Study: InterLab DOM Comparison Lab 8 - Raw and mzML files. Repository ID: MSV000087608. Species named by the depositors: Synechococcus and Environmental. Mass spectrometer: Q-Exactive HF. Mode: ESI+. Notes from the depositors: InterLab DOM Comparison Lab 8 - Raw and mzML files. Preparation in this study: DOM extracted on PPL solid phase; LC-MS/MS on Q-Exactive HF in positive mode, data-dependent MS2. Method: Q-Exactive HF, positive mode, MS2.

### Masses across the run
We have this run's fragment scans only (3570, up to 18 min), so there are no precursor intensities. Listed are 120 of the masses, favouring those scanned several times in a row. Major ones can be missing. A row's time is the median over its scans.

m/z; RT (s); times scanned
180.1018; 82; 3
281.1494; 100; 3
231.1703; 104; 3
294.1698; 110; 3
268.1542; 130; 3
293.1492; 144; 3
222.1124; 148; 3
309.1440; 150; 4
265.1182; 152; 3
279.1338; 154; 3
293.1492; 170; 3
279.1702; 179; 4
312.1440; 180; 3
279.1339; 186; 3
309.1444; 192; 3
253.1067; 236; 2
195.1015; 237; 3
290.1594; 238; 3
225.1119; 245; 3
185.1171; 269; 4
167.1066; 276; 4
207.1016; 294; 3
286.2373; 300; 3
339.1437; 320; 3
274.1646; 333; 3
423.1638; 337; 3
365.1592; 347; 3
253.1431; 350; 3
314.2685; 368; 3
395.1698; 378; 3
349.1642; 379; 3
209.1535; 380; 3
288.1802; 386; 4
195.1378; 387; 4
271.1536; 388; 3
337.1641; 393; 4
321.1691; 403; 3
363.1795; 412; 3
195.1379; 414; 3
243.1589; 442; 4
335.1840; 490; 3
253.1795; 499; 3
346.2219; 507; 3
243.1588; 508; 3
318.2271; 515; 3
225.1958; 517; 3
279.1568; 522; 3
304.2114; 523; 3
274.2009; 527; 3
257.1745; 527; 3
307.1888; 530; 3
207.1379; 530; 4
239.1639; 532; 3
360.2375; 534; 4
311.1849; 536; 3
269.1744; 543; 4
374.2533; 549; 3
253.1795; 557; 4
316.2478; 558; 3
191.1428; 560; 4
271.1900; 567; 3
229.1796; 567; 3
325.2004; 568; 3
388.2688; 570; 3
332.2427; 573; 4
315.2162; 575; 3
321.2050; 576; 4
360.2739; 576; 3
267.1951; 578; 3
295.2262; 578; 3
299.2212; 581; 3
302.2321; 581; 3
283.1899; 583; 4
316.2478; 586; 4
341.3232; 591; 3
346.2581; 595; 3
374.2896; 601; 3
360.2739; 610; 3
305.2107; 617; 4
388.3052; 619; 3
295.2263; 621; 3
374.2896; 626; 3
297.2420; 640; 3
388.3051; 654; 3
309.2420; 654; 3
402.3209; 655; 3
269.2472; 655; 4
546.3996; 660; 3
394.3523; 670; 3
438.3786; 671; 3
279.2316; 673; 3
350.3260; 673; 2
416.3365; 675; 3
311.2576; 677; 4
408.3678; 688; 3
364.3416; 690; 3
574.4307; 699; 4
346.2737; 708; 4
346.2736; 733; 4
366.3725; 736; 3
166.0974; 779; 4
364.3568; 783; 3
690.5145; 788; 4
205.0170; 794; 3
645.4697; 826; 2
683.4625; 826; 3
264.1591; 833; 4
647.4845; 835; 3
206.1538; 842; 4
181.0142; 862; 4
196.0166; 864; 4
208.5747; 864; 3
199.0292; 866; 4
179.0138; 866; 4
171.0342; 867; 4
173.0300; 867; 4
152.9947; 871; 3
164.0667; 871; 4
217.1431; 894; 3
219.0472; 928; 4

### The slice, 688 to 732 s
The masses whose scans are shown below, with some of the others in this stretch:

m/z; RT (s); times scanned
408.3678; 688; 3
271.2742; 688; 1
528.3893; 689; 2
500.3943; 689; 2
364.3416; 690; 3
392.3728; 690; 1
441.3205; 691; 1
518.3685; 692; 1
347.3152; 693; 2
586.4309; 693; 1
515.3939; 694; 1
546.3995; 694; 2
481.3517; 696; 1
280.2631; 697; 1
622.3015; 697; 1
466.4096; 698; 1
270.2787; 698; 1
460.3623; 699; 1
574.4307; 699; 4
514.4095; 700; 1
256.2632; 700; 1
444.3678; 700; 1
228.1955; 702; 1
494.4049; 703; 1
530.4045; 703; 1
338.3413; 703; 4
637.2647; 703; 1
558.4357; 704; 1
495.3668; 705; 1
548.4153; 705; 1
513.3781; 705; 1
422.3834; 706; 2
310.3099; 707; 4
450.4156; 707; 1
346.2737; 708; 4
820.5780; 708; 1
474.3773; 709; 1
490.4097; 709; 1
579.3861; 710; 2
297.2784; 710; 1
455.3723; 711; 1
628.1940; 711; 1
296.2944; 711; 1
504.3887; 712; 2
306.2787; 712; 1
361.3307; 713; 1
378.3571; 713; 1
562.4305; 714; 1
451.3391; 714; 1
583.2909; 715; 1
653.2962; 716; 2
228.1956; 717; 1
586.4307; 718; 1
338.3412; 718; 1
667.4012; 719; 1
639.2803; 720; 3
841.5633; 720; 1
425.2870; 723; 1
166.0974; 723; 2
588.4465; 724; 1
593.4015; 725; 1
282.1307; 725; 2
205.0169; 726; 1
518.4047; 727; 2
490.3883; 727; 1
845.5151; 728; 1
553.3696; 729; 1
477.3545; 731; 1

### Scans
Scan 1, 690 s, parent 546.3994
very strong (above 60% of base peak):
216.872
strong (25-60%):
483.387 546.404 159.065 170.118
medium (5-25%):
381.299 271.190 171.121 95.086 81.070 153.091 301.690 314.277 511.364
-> Ion formula C29H56NO8+; adduct and structure open. A better scan would help confirm this.

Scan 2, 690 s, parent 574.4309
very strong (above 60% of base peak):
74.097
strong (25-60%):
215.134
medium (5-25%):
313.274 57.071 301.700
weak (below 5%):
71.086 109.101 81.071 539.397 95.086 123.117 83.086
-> Tentative composition C31H60NO8+. Estimated probability 0.79.
Peak assignments:
  m/z 57.071 C4H9+
  m/z 71.086 C5H11+
  m/z 81.071 C6H9+
  m/z 109.101 C8H13+
  m/z 313.274 C19H37O3+

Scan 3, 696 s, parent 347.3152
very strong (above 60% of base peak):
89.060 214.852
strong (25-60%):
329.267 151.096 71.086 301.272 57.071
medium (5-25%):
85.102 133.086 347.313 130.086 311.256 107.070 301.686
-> Tentatively 2-[2-(2-tetradecoxyethoxy)ethoxy]ethanol, CCCCCCCCCCCCCCOCCOCCOCCO or a related isomer (C20H42O4, [M+H]+). Estimated probability 0.66. Class: Organooxygen compounds.
Peak assignments:
  m/z 57.071 C4H9+
  m/z 71.086 C5H11+
  m/z 85.102 C6H13+
  m/z 107.070 C4H11O3+
  m/z 151.096 C6H15O4+
  m/z 347.313 C20H43O4+ precursor

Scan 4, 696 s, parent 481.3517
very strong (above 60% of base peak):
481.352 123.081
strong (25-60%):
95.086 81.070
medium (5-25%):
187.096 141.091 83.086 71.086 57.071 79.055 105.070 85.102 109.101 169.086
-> Tentative composition C28H49O6+. Estimated probability 0.55.
Peak assignments:
  m/z 57.071 C4H9+
  m/z 71.086 C5H11+
  m/z 79.055 C6H7+
  m/z 81.070 C6H9+
  m/z 83.086 C6H11+
  m/z 85.102 C6H13+
  m/z 95.086 C7H11+
  m/z 105.070 C8H9+
  m/z 109.101 C8H13+
  m/z 123.081 C8H11O+
  m/z 141.091 C8H13O2+
  m/z 169.086 C9H13O3+
  m/z 187.096 C9H15O4+
  m/z 481.352 C28H49O6+ precursor

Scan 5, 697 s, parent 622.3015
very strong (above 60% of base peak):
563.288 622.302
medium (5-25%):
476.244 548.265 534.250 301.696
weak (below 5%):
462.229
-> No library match. Tentative formulas, best first: C35H44NO9+, score 0.18; C30H49NNaO9S+, score 0.12; C36H48NO4S2+, score 0.09. Mass differences fit C6H10O4 to 476.244.

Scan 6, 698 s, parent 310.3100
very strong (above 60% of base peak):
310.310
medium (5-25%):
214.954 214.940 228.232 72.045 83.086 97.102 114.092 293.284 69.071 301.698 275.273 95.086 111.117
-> Ion formula C20H40NO+; adduct and structure open. Estimated probability 0.99.
Peak assignments:
  m/z 69.071 C5H9+
  m/z 72.045 C3H6NO+
  m/z 83.086 C6H11+
  m/z 95.086 C7H11+
  m/z 97.102 C7H13+
  m/z 111.117 C8H15+
  m/z 114.092 C6H12NO+
  m/z 228.232 C14H30NO+ (loss of C6H10)
  m/z 275.273 C20H35+ (loss of H2O + NH3)
  m/z 293.284 C20H37O+ (loss of NH3)
  m/z 310.310 C20H40NO+ precursor

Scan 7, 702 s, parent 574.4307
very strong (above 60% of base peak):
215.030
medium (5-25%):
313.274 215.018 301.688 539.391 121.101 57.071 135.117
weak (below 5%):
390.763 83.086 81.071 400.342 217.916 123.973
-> Ion formula C31H60NO8+; adduct and structure open. A better scan would help confirm this. Some main peaks are unassigned, so the spectrum may be mixed.

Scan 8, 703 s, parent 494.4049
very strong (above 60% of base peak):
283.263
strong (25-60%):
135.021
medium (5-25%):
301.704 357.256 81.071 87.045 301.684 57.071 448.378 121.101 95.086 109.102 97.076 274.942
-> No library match. No formula scored well. Low-mass fragments fit 121.101 C9H13+, 109.102 C8H13+, 97.076 C5H9N2+, 87.045 C4H7O2+.

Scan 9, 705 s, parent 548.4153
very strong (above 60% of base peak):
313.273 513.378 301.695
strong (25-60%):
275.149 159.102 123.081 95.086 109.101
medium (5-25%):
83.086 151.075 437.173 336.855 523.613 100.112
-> Ion formula C29H58NO8+; adduct and structure open. This ion alone may not settle the call.

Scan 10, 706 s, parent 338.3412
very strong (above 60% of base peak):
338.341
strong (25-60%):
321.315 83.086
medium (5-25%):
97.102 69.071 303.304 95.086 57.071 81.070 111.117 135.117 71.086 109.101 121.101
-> C22H44NO+; most likely C22H43NO as [M+H]+. No structure assigned. Estimated probability 0.95. Class: Fatty Acyls.
Peak assignments:
  m/z 57.071 C4H9+
  m/z 69.071 C5H9+
  m/z 71.086 C5H11+
  m/z 81.070 C6H9+
  m/z 83.086 C6H11+
  m/z 95.086 C7H11+
  m/z 97.102 C7H13+
  m/z 109.101 C8H13+
  m/z 111.117 C8H15+
  m/z 121.101 C9H13+
  m/z 135.117 C10H15+
  m/z 303.304 C22H39+ (loss of H2O + NH3)
  m/z 321.315 C22H41O+ (loss of NH3)
  m/z 338.341 C22H44NO+ precursor

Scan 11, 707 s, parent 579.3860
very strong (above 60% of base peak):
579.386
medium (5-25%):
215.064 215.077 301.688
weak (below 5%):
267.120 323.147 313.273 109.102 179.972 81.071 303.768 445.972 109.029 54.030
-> Ion formula C31H56NaO8+; adduct and structure open. This ion alone may not settle the call.

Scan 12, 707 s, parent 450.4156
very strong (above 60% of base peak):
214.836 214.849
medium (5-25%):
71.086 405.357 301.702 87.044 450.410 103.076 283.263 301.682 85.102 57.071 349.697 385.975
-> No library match. No formula scored well. Low-mass fragments fit 103.076 C5H11O2+, 87.044 C4H7O2+, 85.102 C6H13+.

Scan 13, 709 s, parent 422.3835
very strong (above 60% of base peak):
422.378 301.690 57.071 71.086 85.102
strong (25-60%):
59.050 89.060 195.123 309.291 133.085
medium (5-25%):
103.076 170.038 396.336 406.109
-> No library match. No formula scored well. Low-mass fragments fit 103.076 C5H11O2+, 89.060 C4H9O2+, 85.102 C6H13+.

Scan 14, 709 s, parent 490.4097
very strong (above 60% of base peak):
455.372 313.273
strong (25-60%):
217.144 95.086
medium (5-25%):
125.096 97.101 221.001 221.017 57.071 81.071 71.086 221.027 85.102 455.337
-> Ion formula C27H56NO6+; adduct and structure open. Estimated probability 0.98. Class: Glycerolipids.
Peak assignments:
  m/z 57.071 C4H9+
  m/z 71.086 C5H11+
  m/z 81.071 C6H9+
  m/z 85.102 C6H13+
  m/z 95.086 C7H11+
  m/z 97.101 C7H13+
  m/z 125.096 C8H13O+
  m/z 217.144 C11H21O4+
  m/z 313.273 C19H37O3+

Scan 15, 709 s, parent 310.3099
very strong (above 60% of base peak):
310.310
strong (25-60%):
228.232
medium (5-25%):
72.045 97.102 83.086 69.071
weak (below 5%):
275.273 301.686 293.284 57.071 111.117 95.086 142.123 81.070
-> A weak lead: FA 20:1 amide, C20H39NO, [M+H]+. Estimated probability 0.51.
Peak assignments:
  m/z 57.071 C4H9+
  m/z 69.071 C5H9+
  m/z 72.045 C3H6NO+
  m/z 81.070 C6H9+
  m/z 83.086 C6H11+
  m/z 95.086 C7H11+
  m/z 97.102 C7H13+
  m/z 111.117 C8H15+
  m/z 142.123 C8H16NO+
  m/z 228.232 C14H30NO+ (loss of C6H10)
  m/z 275.273 C20H35+ (loss of H2O + NH3)
  m/z 293.284 C20H37O+ (loss of NH3)
  m/z 310.310 C20H40NO+ precursor

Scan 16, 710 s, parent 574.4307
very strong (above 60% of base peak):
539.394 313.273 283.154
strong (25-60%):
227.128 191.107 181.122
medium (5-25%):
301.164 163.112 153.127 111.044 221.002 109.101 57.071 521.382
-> Tentative composition C31H60NO8+.
Peak assignments:
  m/z 57.071 C4H9+
  m/z 109.101 C8H13+
  m/z 111.044 C6H7O2+
  m/z 153.127 C10H17O+
  m/z 163.112 C11H15O+
  m/z 181.122 C11H17O2+
  m/z 191.107 C12H15O2+
  m/z 227.128 C12H19O4+
  m/z 283.154 C15H23O5+
  m/z 301.164 C15H25O6+
  m/z 313.273 C19H37O3+
  m/z 539.394 C31H55O7+ (loss of H2O + NH3)

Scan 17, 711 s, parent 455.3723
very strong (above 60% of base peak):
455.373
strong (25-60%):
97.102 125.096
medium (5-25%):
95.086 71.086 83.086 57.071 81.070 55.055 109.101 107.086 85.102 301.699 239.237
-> Tentative composition C27H51O5+. Estimated probability 0.88. Class: Glycerolipids.
Peak assignments:
  m/z 55.055 C4H7+
  m/z 57.071 C4H9+
  m/z 71.086 C5H11+
  m/z 81.070 C6H9+
  m/z 83.086 C6H11+
  m/z 85.102 C6H13+
  m/z 95.086 C7H11+
  m/z 97.102 C7H13+
  m/z 107.086 C8H11+
  m/z 109.101 C8H13+
  m/z 125.096 C8H13O+
  m/z 239.237 C16H31O+
  m/z 455.373 C27H51O5+ precursor

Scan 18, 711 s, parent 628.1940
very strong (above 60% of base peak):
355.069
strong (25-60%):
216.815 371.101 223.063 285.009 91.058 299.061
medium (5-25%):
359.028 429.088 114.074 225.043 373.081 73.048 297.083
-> Reads as siloxane background ion. Estimated probability 0.95.

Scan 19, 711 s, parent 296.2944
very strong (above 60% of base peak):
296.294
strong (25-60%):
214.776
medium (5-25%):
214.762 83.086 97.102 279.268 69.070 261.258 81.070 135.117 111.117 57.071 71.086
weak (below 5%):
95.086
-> Ion formula C19H38NO+; adduct and structure open.

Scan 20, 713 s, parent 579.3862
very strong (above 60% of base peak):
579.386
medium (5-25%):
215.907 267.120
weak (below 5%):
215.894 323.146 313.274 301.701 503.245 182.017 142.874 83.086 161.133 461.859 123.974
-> Ion formula C31H56NaO8+; adduct and structure open. This ion alone may not settle the call.

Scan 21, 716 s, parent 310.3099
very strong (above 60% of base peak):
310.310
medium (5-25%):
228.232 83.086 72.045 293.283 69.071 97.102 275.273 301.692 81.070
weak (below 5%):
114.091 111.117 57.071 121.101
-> A weak lead: FA 20:1 amide, C20H39NO, [M+H]+. Estimated probability 0.50.
Peak assignments:
  m/z 57.071 C4H9+
  m/z 69.071 C5H9+
  m/z 72.045 C3H6NO+
  m/z 81.070 C6H9+
  m/z 83.086 C6H11+
  m/z 97.102 C7H13+
  m/z 111.117 C8H15+
  m/z 114.091 C6H12NO+
  m/z 121.101 C9H13+
  m/z 228.232 C14H30NO+ (loss of C6H10)
  m/z 275.273 C20H35+ (loss of H2O + NH3)
  m/z 310.310 C20H40NO+ precursor

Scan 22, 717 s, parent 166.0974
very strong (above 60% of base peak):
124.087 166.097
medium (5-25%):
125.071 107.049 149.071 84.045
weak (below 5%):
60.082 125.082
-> C8H12N3O+; most likely C8H11N3O as [M+H]+. No structure assigned. Estimated probability 0.86.
Peak assignments:
  m/z 84.045 C4H6NO+ (loss of C4H6N2)
  m/z 107.049 C7H7O+ (loss of CH5N3)
  m/z 124.087 C6H10N3+ (loss of C2H2O)
  m/z 125.071 C6H9N2O+ (loss of C2H3N)
  m/z 149.071 C8H9N2O+ (loss of NH3)
  m/z 166.097 C8H12N3O+ precursor
Structure candidates for C8H11N3O [M+H]+, most likely first:
  N-(2,5-dimethylpyrimidin-4-yl)acetamide, CC(=O)Nc1nc(C)ncc1C (in silico): 0.09
  CC(=O)Nc1cnc(C)nc1C (in silico): 0.04
  CC(=O)Nc1nc(C)cnc1C (in silico): 0.04
  something else: 0.83

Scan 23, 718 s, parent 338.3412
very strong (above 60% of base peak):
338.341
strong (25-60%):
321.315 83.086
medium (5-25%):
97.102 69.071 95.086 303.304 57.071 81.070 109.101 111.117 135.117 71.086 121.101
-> C22H44NO+; most likely C22H43NO as [M+H]+. No structure assigned. Estimated probability 0.96. Class: Fatty Acyls.
Peak assignments:
  m/z 57.071 C4H9+
  m/z 69.071 C5H9+
  m/z 71.086 C5H11+
  m/z 81.070 C6H9+
  m/z 83.086 C6H11+
  m/z 95.086 C7H11+
  m/z 97.102 C7H13+
  m/z 109.101 C8H13+
  m/z 111.117 C8H15+
  m/z 121.101 C9H13+
  m/z 135.117 C10H15+
  m/z 303.304 C22H39+ (loss of H2O + NH3)
  m/z 321.315 C22H41O+ (loss of NH3)
  m/z 338.341 C22H44NO+ precursor

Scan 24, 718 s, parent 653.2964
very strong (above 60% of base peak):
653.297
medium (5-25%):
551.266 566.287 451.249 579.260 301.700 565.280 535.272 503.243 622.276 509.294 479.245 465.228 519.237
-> C37H41N4O7+; most likely C37H40N4O7 as [M+H]+. No structure assigned. Estimated probability 0.70.
Peak assignments:
  m/z 465.228 C28H33O6+
  m/z 503.243 C31H35O6+
  m/z 509.294 C34H39NO3+•
  m/z 519.237 C29H33N3O6+•
  m/z 535.272 C33H35N4O3+
  m/z 551.266 C33H35N4O4+
  m/z 579.260 C34H35N4O5+ (loss of C3H6O2)
  m/z 653.297 C37H41N4O7+ precursor

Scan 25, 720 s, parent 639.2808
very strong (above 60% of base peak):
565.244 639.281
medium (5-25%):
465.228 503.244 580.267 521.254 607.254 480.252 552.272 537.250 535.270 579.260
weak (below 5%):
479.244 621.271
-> Tentative composition C36H39N4O7+. Estimated probability 0.61.
Peak assignments:
  m/z 537.250 C32H33N4O4+
  m/z 565.244 C33H33N4O5+ (loss of C3H6O2)
  m/z 579.260 C34H35N4O5+ (loss of C2H4O2)
  m/z 621.271 C36H37N4O6+ (loss of H2O)
  m/z 639.281 C36H39N4O7+ precursor

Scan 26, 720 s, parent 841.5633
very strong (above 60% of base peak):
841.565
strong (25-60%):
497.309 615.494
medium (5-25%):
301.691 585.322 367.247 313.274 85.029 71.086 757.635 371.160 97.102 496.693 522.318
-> Tentative composition C44H82NaO13+. A better scan would help confirm this.

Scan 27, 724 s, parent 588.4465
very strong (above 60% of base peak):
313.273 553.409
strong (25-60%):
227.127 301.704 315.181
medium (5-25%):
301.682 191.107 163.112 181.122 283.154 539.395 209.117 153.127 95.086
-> Tentatively CCCCCCCCCCCC(=O)OCC(COC(=O)CCCCCCCCCCC)OC(=O)CCC(=O)OC or a related isomer (C32H58O8, [M+NH4]+). Estimated probability 0.52.
Peak assignments:
  m/z 95.086 C7H11+
  m/z 153.127 C10H17O+
  m/z 163.112 C11H15O+
  m/z 181.122 C11H17O2+
  m/z 191.107 C12H15O2+
  m/z 209.117 C12H17O3+
  m/z 227.127 C12H19O4+
  m/z 283.154 C15H23O5+
  m/z 313.273 C19H37O3+
  m/z 315.181 C16H27O6+
  m/z 539.395 C31H55O7+
  m/z 553.409 C32H57O7+ (loss of H2O + NH3)

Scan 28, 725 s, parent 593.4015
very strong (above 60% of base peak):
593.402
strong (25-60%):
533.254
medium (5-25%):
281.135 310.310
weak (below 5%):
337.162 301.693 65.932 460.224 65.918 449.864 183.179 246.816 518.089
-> Appears at about the same time as scan 27, and together they fit one molecule, C32H58O8, as [M+NH4]+ there and [M+Na]+ here. The ion is then C32H58NaO8+.

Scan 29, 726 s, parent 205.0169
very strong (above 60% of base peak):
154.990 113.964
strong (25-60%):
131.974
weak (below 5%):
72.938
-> Likely iron adduct ion: FeC7H9N4+. Estimated probability 0.87.

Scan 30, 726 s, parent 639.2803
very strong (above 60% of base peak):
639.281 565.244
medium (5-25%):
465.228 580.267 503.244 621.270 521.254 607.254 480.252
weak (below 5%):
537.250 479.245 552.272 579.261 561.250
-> Tentative composition C36H39N4O7+. Estimated probability 0.61.
Peak assignments:
  m/z 537.250 C32H33N4O4+
  m/z 565.244 C33H33N4O5+ (loss of C3H6O2)
  m/z 579.261 C34H35N4O5+ (loss of C2H4O2)
  m/z 621.270 C36H37N4O6+ (loss of H2O)
  m/z 639.281 C36H39N4O7+ precursor

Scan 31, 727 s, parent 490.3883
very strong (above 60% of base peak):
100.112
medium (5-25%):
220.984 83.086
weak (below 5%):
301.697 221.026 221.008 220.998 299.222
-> Ion formula C30H52NO4+; adduct and structure open. A better scan would help confirm this. Estimated probability 0.96.
Peak assignments:
  m/z 83.086 C6H11+
  m/z 100.112 C6H14N+

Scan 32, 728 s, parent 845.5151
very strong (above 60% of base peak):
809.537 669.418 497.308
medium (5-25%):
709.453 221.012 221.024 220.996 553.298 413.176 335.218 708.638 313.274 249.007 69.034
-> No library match. No formula scored well. Low-mass fragments fit 69.034 C4H5O+.

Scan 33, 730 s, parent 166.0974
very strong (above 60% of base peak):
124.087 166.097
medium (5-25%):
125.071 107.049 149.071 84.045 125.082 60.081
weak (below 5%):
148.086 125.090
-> C8H12N3O+; most likely C8H11N3O as [M+H]+. No structure assigned. Estimated probability 0.87.
Peak assignments:
  m/z 84.045 C4H6NO+ (loss of C4H6N2)
  m/z 107.049 C7H7O+ (loss of CH5N3)
  m/z 124.087 C6H10N3+ (loss of C2H2O)
  m/z 125.071 C6H9N2O+ (loss of C2H3N)
  m/z 149.071 C8H9N2O+ (loss of NH3)
  m/z 166.097 C8H12N3O+ precursor
Structure candidates for C8H11N3O [M+H]+, most likely first:
  N-(2,5-dimethylpyrimidin-4-yl)acetamide, CC(=O)Nc1nc(C)ncc1C (in silico): 0.09
  CC(=O)Nc1cnc(C)nc1C (in silico): 0.04
  CC(=O)Nc1nc(C)cnc1C (in silico): 0.04
  something else: 0.83

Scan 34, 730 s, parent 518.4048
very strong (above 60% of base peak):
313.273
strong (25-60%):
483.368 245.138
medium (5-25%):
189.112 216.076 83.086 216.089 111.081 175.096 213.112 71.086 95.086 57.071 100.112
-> Tentative composition C28H56NO7+.
Peak assignments:
  m/z 57.071 C4H9+
  m/z 71.086 C5H11+
  m/z 83.086 C6H11+
  m/z 95.086 C7H11+
  m/z 111.081 C7H11O+
  m/z 175.096 C8H15O4+
  m/z 189.112 C9H17O4+
  m/z 213.112 C11H17O4+
  m/z 245.138 C12H21O5+
  m/z 313.273 C19H37O3+
  m/z 483.368 C28H51O6+ (loss of H2O + NH3)

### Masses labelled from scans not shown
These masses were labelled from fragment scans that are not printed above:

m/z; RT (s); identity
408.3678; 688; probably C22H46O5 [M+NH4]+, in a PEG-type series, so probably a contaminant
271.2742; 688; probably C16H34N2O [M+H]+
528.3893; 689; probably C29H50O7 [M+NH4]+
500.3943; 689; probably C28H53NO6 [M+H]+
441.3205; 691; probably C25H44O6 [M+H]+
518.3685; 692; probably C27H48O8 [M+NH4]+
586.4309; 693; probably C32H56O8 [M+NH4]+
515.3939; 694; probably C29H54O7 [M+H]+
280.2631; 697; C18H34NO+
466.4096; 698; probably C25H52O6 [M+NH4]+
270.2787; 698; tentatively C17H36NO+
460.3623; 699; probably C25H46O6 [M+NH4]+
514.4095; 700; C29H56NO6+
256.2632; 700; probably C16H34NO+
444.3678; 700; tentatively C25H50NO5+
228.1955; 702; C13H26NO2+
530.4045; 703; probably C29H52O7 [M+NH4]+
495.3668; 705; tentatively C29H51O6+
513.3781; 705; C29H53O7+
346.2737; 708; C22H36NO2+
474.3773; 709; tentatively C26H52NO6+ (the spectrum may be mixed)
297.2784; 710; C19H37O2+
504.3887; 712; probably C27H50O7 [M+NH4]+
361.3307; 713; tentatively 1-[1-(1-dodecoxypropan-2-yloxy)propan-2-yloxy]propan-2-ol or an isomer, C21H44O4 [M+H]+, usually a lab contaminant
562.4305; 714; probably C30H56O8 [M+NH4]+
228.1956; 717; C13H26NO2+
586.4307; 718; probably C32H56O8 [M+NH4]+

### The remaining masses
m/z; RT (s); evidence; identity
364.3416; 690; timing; probably [M+NH4]+ of the molecule that gives 347.3152 (tentatively 2-[2-(2-tetradecoxyethoxy)ethoxy]ethanol or an isomer), usually a lab contaminant
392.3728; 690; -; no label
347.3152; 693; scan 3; tentatively 2-[2-(2-tetradecoxyethoxy)ethoxy]ethanol or an isomer, C20H42O4 [M+H]+, usually a lab contaminant
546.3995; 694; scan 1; probably C29H56NO8+
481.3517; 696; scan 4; tentatively C28H49O6+
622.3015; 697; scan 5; no label
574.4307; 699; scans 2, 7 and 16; tentatively C31H60NO8+
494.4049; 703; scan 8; no label
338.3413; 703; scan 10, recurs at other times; probably C22H43NO [M+H]+ (perhaps background, or a peak's tail)
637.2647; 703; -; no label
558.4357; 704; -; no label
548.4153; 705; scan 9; probably C29H58NO8+
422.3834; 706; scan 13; no label
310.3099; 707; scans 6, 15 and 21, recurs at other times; tentatively FA 20:1 amide, C20H39NO [M+H]+, usually a lab contaminant (perhaps background, or a peak's tail)
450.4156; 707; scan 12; no label
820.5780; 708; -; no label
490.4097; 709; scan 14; C27H56NO6+
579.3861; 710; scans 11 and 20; probably C31H56NaO8+
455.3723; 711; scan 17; tentatively C27H51O5+
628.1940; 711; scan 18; probably a siloxane background ion
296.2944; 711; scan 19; probably C19H38NO+
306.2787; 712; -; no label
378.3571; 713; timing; probably [M+NH4]+ of the molecule that gives 361.3307 (C21H44O4), usually a lab contaminant
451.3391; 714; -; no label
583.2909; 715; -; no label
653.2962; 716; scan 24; probably C37H40N4O7 [M+H]+
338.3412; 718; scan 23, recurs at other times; probably C22H43NO [M+H]+ (perhaps background, or a peak's tail)
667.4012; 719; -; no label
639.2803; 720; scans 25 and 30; tentatively C36H39N4O7+
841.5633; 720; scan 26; tentatively C44H82NaO13+
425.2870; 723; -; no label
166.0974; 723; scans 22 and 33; probably C8H11N3O [M+H]+
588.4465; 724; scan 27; tentatively CCCCCCCCCCCC(=O)OCC(COC(=O)CCCCCCCCCCC)OC(=O)CCC(=O)OC or an isomer, C32H58O8 [M+NH4]+
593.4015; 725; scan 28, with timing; probably [M+Na]+ of the molecule that gives 588.4465 (C32H58O8)
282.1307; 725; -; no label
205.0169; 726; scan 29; probably an iron adduct ion
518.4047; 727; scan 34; tentatively C28H56NO7+
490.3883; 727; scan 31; probably C30H52NO4+
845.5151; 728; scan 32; no label
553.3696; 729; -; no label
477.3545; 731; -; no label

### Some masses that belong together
- At 693 s, 2 masses probably come from one molecule, tentatively 2-[2-(2-tetradecoxyethoxy)ethoxy]ethanol or an isomer (C20H42O4), usually a lab contaminant: 347.3152 [M+H]+ and 364.3416 [M+NH4]+.
- At 713 s, 2 masses probably come from one molecule, tentatively 1-[1-(1-dodecoxypropan-2-yloxy)propan-2-yloxy]propan-2-ol or an isomer (C21H44O4), usually a lab contaminant: 361.3307 [M+H]+ and 378.3571 [M+NH4]+.
- At 724 s, 2 masses probably come from one molecule, tentatively CCCCCCCCCCCC(=O)OCC(COC(=O)CCCCCCCCCCC)OC(=O)CCC(=O)OC or an isomer (C32H58O8): 588.4465 [M+NH4]+ and 593.4015 [M+Na]+.